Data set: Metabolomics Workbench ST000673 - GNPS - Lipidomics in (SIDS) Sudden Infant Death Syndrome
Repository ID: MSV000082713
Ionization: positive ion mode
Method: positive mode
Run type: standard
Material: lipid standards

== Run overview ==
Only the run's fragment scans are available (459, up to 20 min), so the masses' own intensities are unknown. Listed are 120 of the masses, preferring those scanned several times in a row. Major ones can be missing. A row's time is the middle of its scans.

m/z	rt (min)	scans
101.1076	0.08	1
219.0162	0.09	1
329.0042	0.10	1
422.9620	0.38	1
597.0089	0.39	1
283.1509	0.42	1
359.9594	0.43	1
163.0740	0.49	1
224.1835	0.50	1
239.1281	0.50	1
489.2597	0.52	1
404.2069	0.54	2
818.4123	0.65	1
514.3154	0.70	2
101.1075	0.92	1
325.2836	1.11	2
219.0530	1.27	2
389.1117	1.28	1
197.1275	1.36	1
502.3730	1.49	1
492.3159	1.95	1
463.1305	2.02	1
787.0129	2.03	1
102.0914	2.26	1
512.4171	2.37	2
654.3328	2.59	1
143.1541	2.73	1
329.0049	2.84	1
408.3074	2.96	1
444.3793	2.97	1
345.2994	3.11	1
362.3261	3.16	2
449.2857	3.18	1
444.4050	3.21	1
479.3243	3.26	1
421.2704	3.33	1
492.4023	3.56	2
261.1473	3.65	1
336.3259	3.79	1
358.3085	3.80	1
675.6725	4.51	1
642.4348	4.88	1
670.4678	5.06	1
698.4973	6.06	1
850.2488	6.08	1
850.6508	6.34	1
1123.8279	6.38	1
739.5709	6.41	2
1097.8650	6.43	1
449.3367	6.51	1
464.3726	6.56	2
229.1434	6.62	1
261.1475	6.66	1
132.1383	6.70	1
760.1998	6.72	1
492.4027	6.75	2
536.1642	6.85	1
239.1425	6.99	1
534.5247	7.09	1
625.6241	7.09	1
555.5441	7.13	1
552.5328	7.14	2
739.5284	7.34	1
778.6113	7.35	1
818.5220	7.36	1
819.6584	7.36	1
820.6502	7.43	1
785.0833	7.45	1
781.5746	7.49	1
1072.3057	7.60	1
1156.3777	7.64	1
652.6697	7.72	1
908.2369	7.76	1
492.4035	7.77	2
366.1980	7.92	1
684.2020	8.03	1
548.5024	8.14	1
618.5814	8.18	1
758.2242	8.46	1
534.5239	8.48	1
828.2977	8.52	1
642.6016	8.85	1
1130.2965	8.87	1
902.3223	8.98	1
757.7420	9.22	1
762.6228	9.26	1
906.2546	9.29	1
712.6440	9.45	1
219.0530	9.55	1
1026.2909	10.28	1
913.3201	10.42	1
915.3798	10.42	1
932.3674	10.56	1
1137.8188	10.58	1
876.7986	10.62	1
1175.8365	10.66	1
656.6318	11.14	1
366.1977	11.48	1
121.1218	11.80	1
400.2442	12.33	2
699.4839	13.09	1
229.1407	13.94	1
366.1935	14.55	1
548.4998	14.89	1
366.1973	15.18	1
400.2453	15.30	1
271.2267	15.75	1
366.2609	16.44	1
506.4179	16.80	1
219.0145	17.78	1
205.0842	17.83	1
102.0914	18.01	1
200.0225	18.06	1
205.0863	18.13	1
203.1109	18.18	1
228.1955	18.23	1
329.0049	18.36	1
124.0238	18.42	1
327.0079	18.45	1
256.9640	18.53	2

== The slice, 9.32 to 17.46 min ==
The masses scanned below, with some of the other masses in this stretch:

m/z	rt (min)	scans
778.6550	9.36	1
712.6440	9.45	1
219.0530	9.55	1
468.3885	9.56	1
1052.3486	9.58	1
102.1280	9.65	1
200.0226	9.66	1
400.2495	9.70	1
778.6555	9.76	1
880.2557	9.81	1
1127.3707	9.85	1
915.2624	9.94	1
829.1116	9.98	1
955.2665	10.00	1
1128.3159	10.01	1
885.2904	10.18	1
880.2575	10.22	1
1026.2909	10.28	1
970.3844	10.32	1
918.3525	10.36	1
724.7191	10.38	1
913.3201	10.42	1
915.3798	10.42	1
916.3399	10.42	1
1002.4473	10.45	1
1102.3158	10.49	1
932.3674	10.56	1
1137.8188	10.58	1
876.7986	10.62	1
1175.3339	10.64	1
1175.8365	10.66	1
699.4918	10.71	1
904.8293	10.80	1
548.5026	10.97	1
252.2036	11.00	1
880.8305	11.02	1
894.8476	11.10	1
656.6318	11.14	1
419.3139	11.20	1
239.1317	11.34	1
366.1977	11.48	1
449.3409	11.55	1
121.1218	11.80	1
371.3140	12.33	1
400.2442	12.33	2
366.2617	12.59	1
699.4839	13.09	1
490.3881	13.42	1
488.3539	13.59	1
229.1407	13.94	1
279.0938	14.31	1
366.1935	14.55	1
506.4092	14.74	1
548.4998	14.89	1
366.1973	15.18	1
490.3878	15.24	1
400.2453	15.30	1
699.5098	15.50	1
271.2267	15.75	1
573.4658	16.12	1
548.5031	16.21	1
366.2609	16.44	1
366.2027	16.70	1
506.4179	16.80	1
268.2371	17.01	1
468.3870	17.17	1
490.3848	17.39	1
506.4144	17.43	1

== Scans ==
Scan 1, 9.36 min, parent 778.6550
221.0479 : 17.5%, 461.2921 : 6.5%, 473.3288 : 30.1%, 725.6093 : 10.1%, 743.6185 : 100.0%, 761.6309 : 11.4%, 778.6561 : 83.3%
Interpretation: Mass differences fit NH3 to 761.6309, H2O + NH3 to 743.6185. Formula: undetermined. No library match.

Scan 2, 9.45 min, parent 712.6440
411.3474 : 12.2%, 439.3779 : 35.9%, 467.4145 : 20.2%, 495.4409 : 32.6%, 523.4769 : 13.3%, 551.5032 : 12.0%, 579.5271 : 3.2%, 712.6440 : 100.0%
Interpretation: [M+NH4]+ of TG 40:0, C43H82O6 (rule-based lipid annotation).
Peaks:
- m/z 411.3474 C25H47O4+
- m/z 439.3779 C27H51O4+
- m/z 495.4409 C31H59O4+
- m/z 551.5032 C35H67O4+
- m/z 712.6440 C43H86NO6+ (precursor)

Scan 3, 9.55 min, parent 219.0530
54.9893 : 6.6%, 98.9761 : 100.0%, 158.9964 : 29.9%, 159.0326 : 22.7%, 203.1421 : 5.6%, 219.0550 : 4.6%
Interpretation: Reads as metal adduct ion. Estimated probability 0.60.

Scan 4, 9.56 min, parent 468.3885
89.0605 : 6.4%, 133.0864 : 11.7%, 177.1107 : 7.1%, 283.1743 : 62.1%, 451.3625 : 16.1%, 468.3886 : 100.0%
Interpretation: [M+NH4]+ of C24H50O7; a weak lead is Hexaethylene glycol monododecyl ether, CCCCCCCCCCCCOCCOCCOCCOCCOCCOCCO or something close to it. Estimated probability 0.51. Likely class: Organooxygen compounds.
Peaks:
- m/z 283.1743 C12H27O7+
- m/z 451.3625 C24H51O7+ (loss of NH3)
- m/z 468.3886 C24H54NO7+ (precursor)
Candidates for C24H50O7 [M+NH4]+, with the chance of each:
- Hexaethylene glycol monododecyl ether, CCCCCCCCCCCCOCCOCCOCCOCCOCCOCCO (0.27)
- CCCCCCCCCCC(C)OCCOCCOCCOCCOCCOCCO (in silico) (0.04)
- CCCCCCCC(CCCC)OCCOCCOCCOCCOCCOCCO (0.03)
- something else (0.66)

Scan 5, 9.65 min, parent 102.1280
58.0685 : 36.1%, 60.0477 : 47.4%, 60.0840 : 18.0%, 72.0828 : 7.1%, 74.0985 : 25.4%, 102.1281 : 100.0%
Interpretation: Best ion formula, uncertain: C6H16N+. Much of the strong signal is not assigned to this ion.

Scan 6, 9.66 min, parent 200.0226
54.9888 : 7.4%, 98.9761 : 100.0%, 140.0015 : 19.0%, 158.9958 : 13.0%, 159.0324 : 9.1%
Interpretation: Probably not a sample metabolite as such: calcium adduct ion, CaC6H10NO4+. Estimated probability 0.80.

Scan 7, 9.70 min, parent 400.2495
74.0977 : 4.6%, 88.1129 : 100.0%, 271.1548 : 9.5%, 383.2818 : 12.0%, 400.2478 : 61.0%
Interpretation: Low-mass fragments fit 88.1129 C5H14N+. Ranked ion formulas (unconfirmed): C24H34NO4+, score 0.14. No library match.

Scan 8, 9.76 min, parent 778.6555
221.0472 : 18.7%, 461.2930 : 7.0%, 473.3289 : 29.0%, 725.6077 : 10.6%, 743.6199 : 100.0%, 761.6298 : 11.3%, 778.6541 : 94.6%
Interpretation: Mass differences fit NH3 to 761.6298, H2O + NH3 to 743.6199. Formula: undetermined. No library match.

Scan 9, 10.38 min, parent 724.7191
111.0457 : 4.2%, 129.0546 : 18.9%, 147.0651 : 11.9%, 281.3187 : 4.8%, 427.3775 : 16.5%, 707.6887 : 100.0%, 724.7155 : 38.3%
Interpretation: Ranked ion formulas (unconfirmed): C46H94NO4+, score 0.85. If right, neutral C46H90O4, [M+NH4]+. Under C46H94NO4+: fragments: 707.6887 C46H91O4+, 427.3775 C26H51O4+, 281.3187 C20H41+, 147.0651 C6H11O4+, 129.0546 C6H9O3+. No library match.

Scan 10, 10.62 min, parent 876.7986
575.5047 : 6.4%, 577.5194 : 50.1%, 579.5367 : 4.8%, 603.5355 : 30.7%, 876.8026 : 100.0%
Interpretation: [M+NH4]+ of TG 52:2, C55H102O6 (rule-based lipid annotation).
Peaks:
- m/z 575.5047 C37H67O4+
- m/z 577.5194 C37H69O4+
- m/z 579.5367 C37H71O4+
- m/z 603.5355 C39H71O4+
- m/z 876.8026 C55H106NO6+ (precursor)

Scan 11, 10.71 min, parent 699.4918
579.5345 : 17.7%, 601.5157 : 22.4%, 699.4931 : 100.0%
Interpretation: C37H73NaO8P+; most likely C37H73O8P as [M+Na]+. No structure assigned. Estimated probability 0.99. Likely class: Glycerophospholipids.
Peaks:
- m/z 579.5345 C35H72NaO4+
- m/z 601.5157 C37H70NaO4+ (loss of H3PO4)
- m/z 699.4931 C37H73NaO8P+ (precursor)

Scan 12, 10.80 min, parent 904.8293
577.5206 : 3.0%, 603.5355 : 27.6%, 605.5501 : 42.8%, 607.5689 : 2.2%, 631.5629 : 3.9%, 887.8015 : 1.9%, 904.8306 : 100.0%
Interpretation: Level 3: TG 54:2 | C57H106O6 | [M+NH4]+. Sum composition; the individual chains are not resolved.
Peaks:
- m/z 577.5206 C37H69O4+
- m/z 603.5355 C39H71O4+
- m/z 605.5501 C39H73O4+
- m/z 607.5689 C39H75O4+
- m/z 631.5629 C41H75O4+
- m/z 887.8015 C57H107O6+ (loss of NH3)
- m/z 904.8306 C57H110NO6+ (precursor)

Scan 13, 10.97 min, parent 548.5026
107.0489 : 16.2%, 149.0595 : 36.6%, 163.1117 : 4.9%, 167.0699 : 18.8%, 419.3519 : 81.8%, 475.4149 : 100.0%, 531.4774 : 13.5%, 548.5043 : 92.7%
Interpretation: Ion formula C35H66NO3+; adduct and structure open. Estimated probability 1.00. Likely class: Fatty Acyls.
Peaks:
- m/z 107.0489 C7H7O+
- m/z 149.0595 C9H9O2+
- m/z 163.1117 C11H15O+
- m/z 167.0699 C9H11O3+
- m/z 419.3519 C27H47O3+
- m/z 475.4149 C31H55O3+ (loss of C4H11N)
- m/z 531.4774 C35H63O3+ (loss of NH3)
- m/z 548.5043 C35H66NO3+ (precursor)

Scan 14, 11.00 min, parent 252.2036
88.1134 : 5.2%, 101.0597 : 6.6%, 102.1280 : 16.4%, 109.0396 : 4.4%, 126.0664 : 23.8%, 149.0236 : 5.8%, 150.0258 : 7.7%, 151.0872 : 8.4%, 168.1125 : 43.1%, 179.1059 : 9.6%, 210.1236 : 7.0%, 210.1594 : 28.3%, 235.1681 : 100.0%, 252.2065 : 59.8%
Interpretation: Best ion formula, uncertain: C14H26N3O+. Estimated probability 0.67.
Peaks:
- m/z 102.1280 C6H16N+
- m/z 109.0396 C5H5N2O+
- m/z 126.0664 C5H8N3O+
- m/z 151.0872 C8H11N2O+
- m/z 168.1125 C8H14N3O+ (loss of C6H12)
- m/z 210.1594 C11H20N3O+ (loss of C3H6)
- m/z 252.2065 C14H26N3O+ (precursor)
Candidates for C14H27N3O2 [M+H-H2O]+, with the chance of each:
- pramiracetam, CC(C)N(CCNC(=O)CN1CCCC1=O)C(C)C (0.19)
- something else (0.81)

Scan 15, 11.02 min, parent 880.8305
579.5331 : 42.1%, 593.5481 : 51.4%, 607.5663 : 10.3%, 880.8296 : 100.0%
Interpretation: [M+NH4]+ of TG 52:0, C55H106O6 (rule-based lipid annotation).
Peaks:
- m/z 579.5331 C37H71O4+
- m/z 593.5481 C38H73O4+
- m/z 607.5663 C39H75O4+
- m/z 880.8296 C55H110NO6+ (precursor)

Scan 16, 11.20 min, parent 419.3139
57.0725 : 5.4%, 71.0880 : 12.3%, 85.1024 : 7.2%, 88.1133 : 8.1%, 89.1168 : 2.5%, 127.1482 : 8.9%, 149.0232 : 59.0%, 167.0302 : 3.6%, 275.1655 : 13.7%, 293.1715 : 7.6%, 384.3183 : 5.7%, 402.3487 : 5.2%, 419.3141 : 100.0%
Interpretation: Best ion formula, uncertain: C26H43O4+. The call may need more than this one scan. Estimated probability 0.68.
Peaks:
- m/z 127.1482 C9H19+
- m/z 149.0232 C8H5O3+
- m/z 275.1655 C17H23O3+
- m/z 419.3141 C26H43O4+ (precursor)

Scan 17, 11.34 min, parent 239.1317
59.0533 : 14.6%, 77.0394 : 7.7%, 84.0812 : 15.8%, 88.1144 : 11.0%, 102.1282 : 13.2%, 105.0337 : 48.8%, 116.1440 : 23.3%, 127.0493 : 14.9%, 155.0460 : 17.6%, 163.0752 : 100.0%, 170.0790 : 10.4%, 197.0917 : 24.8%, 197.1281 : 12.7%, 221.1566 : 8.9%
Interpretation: Low-mass fragments fit 84.0812 C5H10N+, 77.0394 C6H5+. Commonly read as 84.0812 (lysine or pipecolate immonium), though other structures fit. Formula: undetermined. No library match.

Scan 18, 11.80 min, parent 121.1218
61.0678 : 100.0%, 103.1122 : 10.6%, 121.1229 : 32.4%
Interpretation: Best ion formula, uncertain: C6H17O2+. Much of the strong signal is not assigned to this ion.

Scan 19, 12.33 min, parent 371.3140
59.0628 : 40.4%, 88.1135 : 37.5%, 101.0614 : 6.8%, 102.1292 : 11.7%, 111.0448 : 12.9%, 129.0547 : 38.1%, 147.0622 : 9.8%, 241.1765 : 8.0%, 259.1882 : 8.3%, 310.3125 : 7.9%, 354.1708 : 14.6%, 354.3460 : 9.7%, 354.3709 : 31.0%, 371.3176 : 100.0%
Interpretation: Ion formula C22H43O4+; adduct and structure open. A better scan would help confirm this.

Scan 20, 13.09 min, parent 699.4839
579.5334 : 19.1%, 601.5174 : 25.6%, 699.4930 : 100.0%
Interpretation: Ranked ion formulas (unconfirmed): C39H73O6P2+, score 0.14. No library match.

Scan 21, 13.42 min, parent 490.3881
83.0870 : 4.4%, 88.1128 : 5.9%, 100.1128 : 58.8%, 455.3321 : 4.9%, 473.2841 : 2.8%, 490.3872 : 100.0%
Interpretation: C30H52NO4+; most likely C30H51NO4 as [M+H]+. No structure assigned. Estimated probability 0.86.
Peaks:
- m/z 88.1128 C5H14N+
- m/z 100.1128 C6H14N+
- m/z 490.3872 C30H52NO4+ (precursor)

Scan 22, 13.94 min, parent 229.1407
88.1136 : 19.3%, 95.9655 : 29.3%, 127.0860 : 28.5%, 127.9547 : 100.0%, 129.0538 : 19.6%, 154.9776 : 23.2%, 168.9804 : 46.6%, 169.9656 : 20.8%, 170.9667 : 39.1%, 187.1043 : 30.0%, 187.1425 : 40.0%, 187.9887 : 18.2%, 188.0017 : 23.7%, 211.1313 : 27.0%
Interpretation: Mass differences fit H2O to 211.1313. Formula: undetermined. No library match.

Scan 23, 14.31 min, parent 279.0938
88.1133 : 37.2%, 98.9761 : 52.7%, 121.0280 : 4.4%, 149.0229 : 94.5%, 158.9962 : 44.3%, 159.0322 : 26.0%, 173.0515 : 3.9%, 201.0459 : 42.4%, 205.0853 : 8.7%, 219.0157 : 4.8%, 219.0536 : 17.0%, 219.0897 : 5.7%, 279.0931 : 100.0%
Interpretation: Ion formula C18H16OP+; adduct and structure open. Much of the strong signal is not assigned to this ion.

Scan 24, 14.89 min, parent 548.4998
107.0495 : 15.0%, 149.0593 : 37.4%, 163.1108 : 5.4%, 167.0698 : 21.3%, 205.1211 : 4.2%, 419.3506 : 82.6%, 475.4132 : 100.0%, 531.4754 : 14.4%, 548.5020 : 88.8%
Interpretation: [M+NH4]+ of C35H62O3; a weak lead is Irganox 1076, CCCCCCCCCCCCCCCCCCOC(=O)CCc1cc(C(C)(C)C)c(O)c(C(C)(C)C)c1 or something close to it. Estimated probability 0.54. Likely class: Fatty Acyls.
Peaks:
- m/z 107.0495 C7H7O+
- m/z 149.0593 C9H9O2+
- m/z 163.1108 C11H15O+
- m/z 167.0698 C9H11O3+
- m/z 205.1211 C13H17O2+
- m/z 419.3506 C27H47O3+
- m/z 475.4132 C31H55O3+ (loss of C4H11N)
- m/z 531.4754 C35H63O3+ (loss of NH3)
- m/z 548.5020 C35H66NO3+ (precursor)

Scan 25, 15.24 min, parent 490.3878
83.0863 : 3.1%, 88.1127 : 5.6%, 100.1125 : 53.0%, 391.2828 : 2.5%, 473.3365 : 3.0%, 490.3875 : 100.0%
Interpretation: C30H52NO4+; most likely C30H51NO4 as [M+H]+. No structure assigned. Estimated probability 0.87.
Peaks:
- m/z 83.0863 C6H11+
- m/z 88.1127 C5H14N+
- m/z 100.1125 C6H14N+
- m/z 391.2828 C24H39O4+ (loss of C6H13N)
- m/z 490.3875 C30H52NO4+ (precursor)

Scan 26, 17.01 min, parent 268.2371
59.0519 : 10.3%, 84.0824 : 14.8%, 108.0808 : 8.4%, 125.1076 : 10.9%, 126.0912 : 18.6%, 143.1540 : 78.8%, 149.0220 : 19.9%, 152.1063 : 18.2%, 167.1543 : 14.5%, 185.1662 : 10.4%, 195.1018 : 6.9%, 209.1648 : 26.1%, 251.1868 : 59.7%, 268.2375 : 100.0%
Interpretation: Mass differences fit C3H9N to 209.1648. Low-mass fragments fit 167.1543 C10H19N2+, 143.1540 C8H19N2+, 125.1076 C7H13N2+, 108.0808 C7H10N+. Formula: undetermined. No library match.

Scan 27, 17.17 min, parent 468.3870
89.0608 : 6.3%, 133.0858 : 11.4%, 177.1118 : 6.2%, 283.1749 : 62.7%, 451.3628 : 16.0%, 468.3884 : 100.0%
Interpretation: [M+NH4]+ of C24H50O7; a weak lead is Hexaethylene glycol monododecyl ether, CCCCCCCCCCCCOCCOCCOCCOCCOCCOCCO or something close to it. Estimated probability 0.51. Likely class: Organooxygen compounds.
Peaks:
- m/z 283.1749 C12H27O7+
- m/z 451.3628 C24H51O7+ (loss of NH3)
- m/z 468.3884 C24H54NO7+ (precursor)
Candidates for C24H50O7 [M+NH4]+, with the chance of each:
- Hexaethylene glycol monododecyl ether, CCCCCCCCCCCCOCCOCCOCCOCCOCCOCCO (0.27)
- CCCCCCCCCCC(C)OCCOCCOCCOCCOCCOCCO (in silico) (0.04)
- CCCCCCCC(CCCC)OCCOCCOCCOCCOCCOCCO (0.03)
- something else (0.66)

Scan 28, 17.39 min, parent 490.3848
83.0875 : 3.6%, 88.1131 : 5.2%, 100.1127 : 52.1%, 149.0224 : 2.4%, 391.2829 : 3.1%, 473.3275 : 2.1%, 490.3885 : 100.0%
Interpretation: C30H52NO4+; most likely C30H51NO4 as [M+H]+. No structure assigned. Estimated probability 0.87.
Peaks:
- m/z 88.1131 C5H14N+
- m/z 100.1127 C6H14N+
- m/z 149.0224 C8H5O3+
- m/z 391.2829 C24H39O4+ (loss of C6H13N)
- m/z 490.3885 C30H52NO4+ (precursor)

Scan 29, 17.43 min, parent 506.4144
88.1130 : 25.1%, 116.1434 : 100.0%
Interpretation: Low-mass fragments fit 116.1434 C7H18N+, 88.1130 C5H14N+. Formula: undetermined. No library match.

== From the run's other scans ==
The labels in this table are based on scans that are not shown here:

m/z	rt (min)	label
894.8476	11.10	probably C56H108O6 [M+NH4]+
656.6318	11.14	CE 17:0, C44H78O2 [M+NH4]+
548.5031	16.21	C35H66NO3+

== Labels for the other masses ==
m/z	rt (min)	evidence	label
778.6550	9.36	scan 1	unknown
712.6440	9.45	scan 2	TG 40:0, C43H82O6 [M+NH4]+
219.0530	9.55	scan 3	probably a metal adduct ion
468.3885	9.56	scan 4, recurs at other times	tentatively Hexaethylene glycol monododecyl ether or an isomer, C24H50O7 [M+NH4]+, usually a lab contaminant (perhaps background, or a peak's tail)
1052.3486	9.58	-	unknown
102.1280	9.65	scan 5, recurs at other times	tentatively C6H16N+ (the spectrum may be mixed) (perhaps background, or a peak's tail)
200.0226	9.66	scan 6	probably a calcium adduct ion
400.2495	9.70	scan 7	unknown
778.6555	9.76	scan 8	unknown
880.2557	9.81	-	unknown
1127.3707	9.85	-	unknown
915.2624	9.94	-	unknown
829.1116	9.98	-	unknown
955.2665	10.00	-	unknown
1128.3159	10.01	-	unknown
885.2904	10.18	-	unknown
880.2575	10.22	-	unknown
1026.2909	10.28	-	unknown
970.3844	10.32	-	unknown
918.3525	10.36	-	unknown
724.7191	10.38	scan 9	unknown
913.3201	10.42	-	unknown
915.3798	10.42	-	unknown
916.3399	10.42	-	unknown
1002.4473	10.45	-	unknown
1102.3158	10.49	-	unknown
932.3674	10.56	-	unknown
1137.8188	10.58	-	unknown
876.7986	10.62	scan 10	TG 52:2, C55H102O6 [M+NH4]+
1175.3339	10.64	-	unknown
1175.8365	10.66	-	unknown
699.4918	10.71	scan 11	probably C37H73O8P [M+Na]+
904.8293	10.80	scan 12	TG 54:2, C57H106O6 [M+NH4]+
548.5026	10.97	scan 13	C35H66NO3+
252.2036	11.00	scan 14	tentatively C14H26N3O+
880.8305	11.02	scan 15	TG 52:0, C55H106O6 [M+NH4]+
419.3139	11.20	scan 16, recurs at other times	tentatively C26H43O4+ (perhaps background, or a peak's tail)
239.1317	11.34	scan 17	unknown
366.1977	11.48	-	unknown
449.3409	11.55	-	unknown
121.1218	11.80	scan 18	tentatively C6H17O2+ (the spectrum may be mixed)
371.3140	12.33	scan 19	probably C22H43O4+
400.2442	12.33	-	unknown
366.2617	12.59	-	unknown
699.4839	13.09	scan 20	unknown
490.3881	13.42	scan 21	probably C30H51NO4 [M+H]+
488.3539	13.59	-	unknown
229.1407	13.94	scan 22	unknown
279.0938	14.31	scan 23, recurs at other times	probably C18H16OP+ (the spectrum may be mixed) (perhaps background, or a peak's tail)
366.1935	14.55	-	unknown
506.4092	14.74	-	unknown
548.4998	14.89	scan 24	tentatively Irganox 1076 or an isomer, C35H62O3 [M+NH4]+, usually a lab contaminant
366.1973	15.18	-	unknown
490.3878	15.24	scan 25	probably C30H51NO4 [M+H]+
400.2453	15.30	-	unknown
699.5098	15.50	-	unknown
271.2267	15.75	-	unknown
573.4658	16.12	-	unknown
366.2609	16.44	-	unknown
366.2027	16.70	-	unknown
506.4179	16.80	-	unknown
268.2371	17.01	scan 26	unknown
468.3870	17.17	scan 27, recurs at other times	tentatively Hexaethylene glycol monododecyl ether or an isomer, C24H50O7 [M+NH4]+, usually a lab contaminant (perhaps background, or a peak's tail)
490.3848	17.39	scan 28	probably C30H51NO4 [M+H]+
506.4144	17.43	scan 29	unknown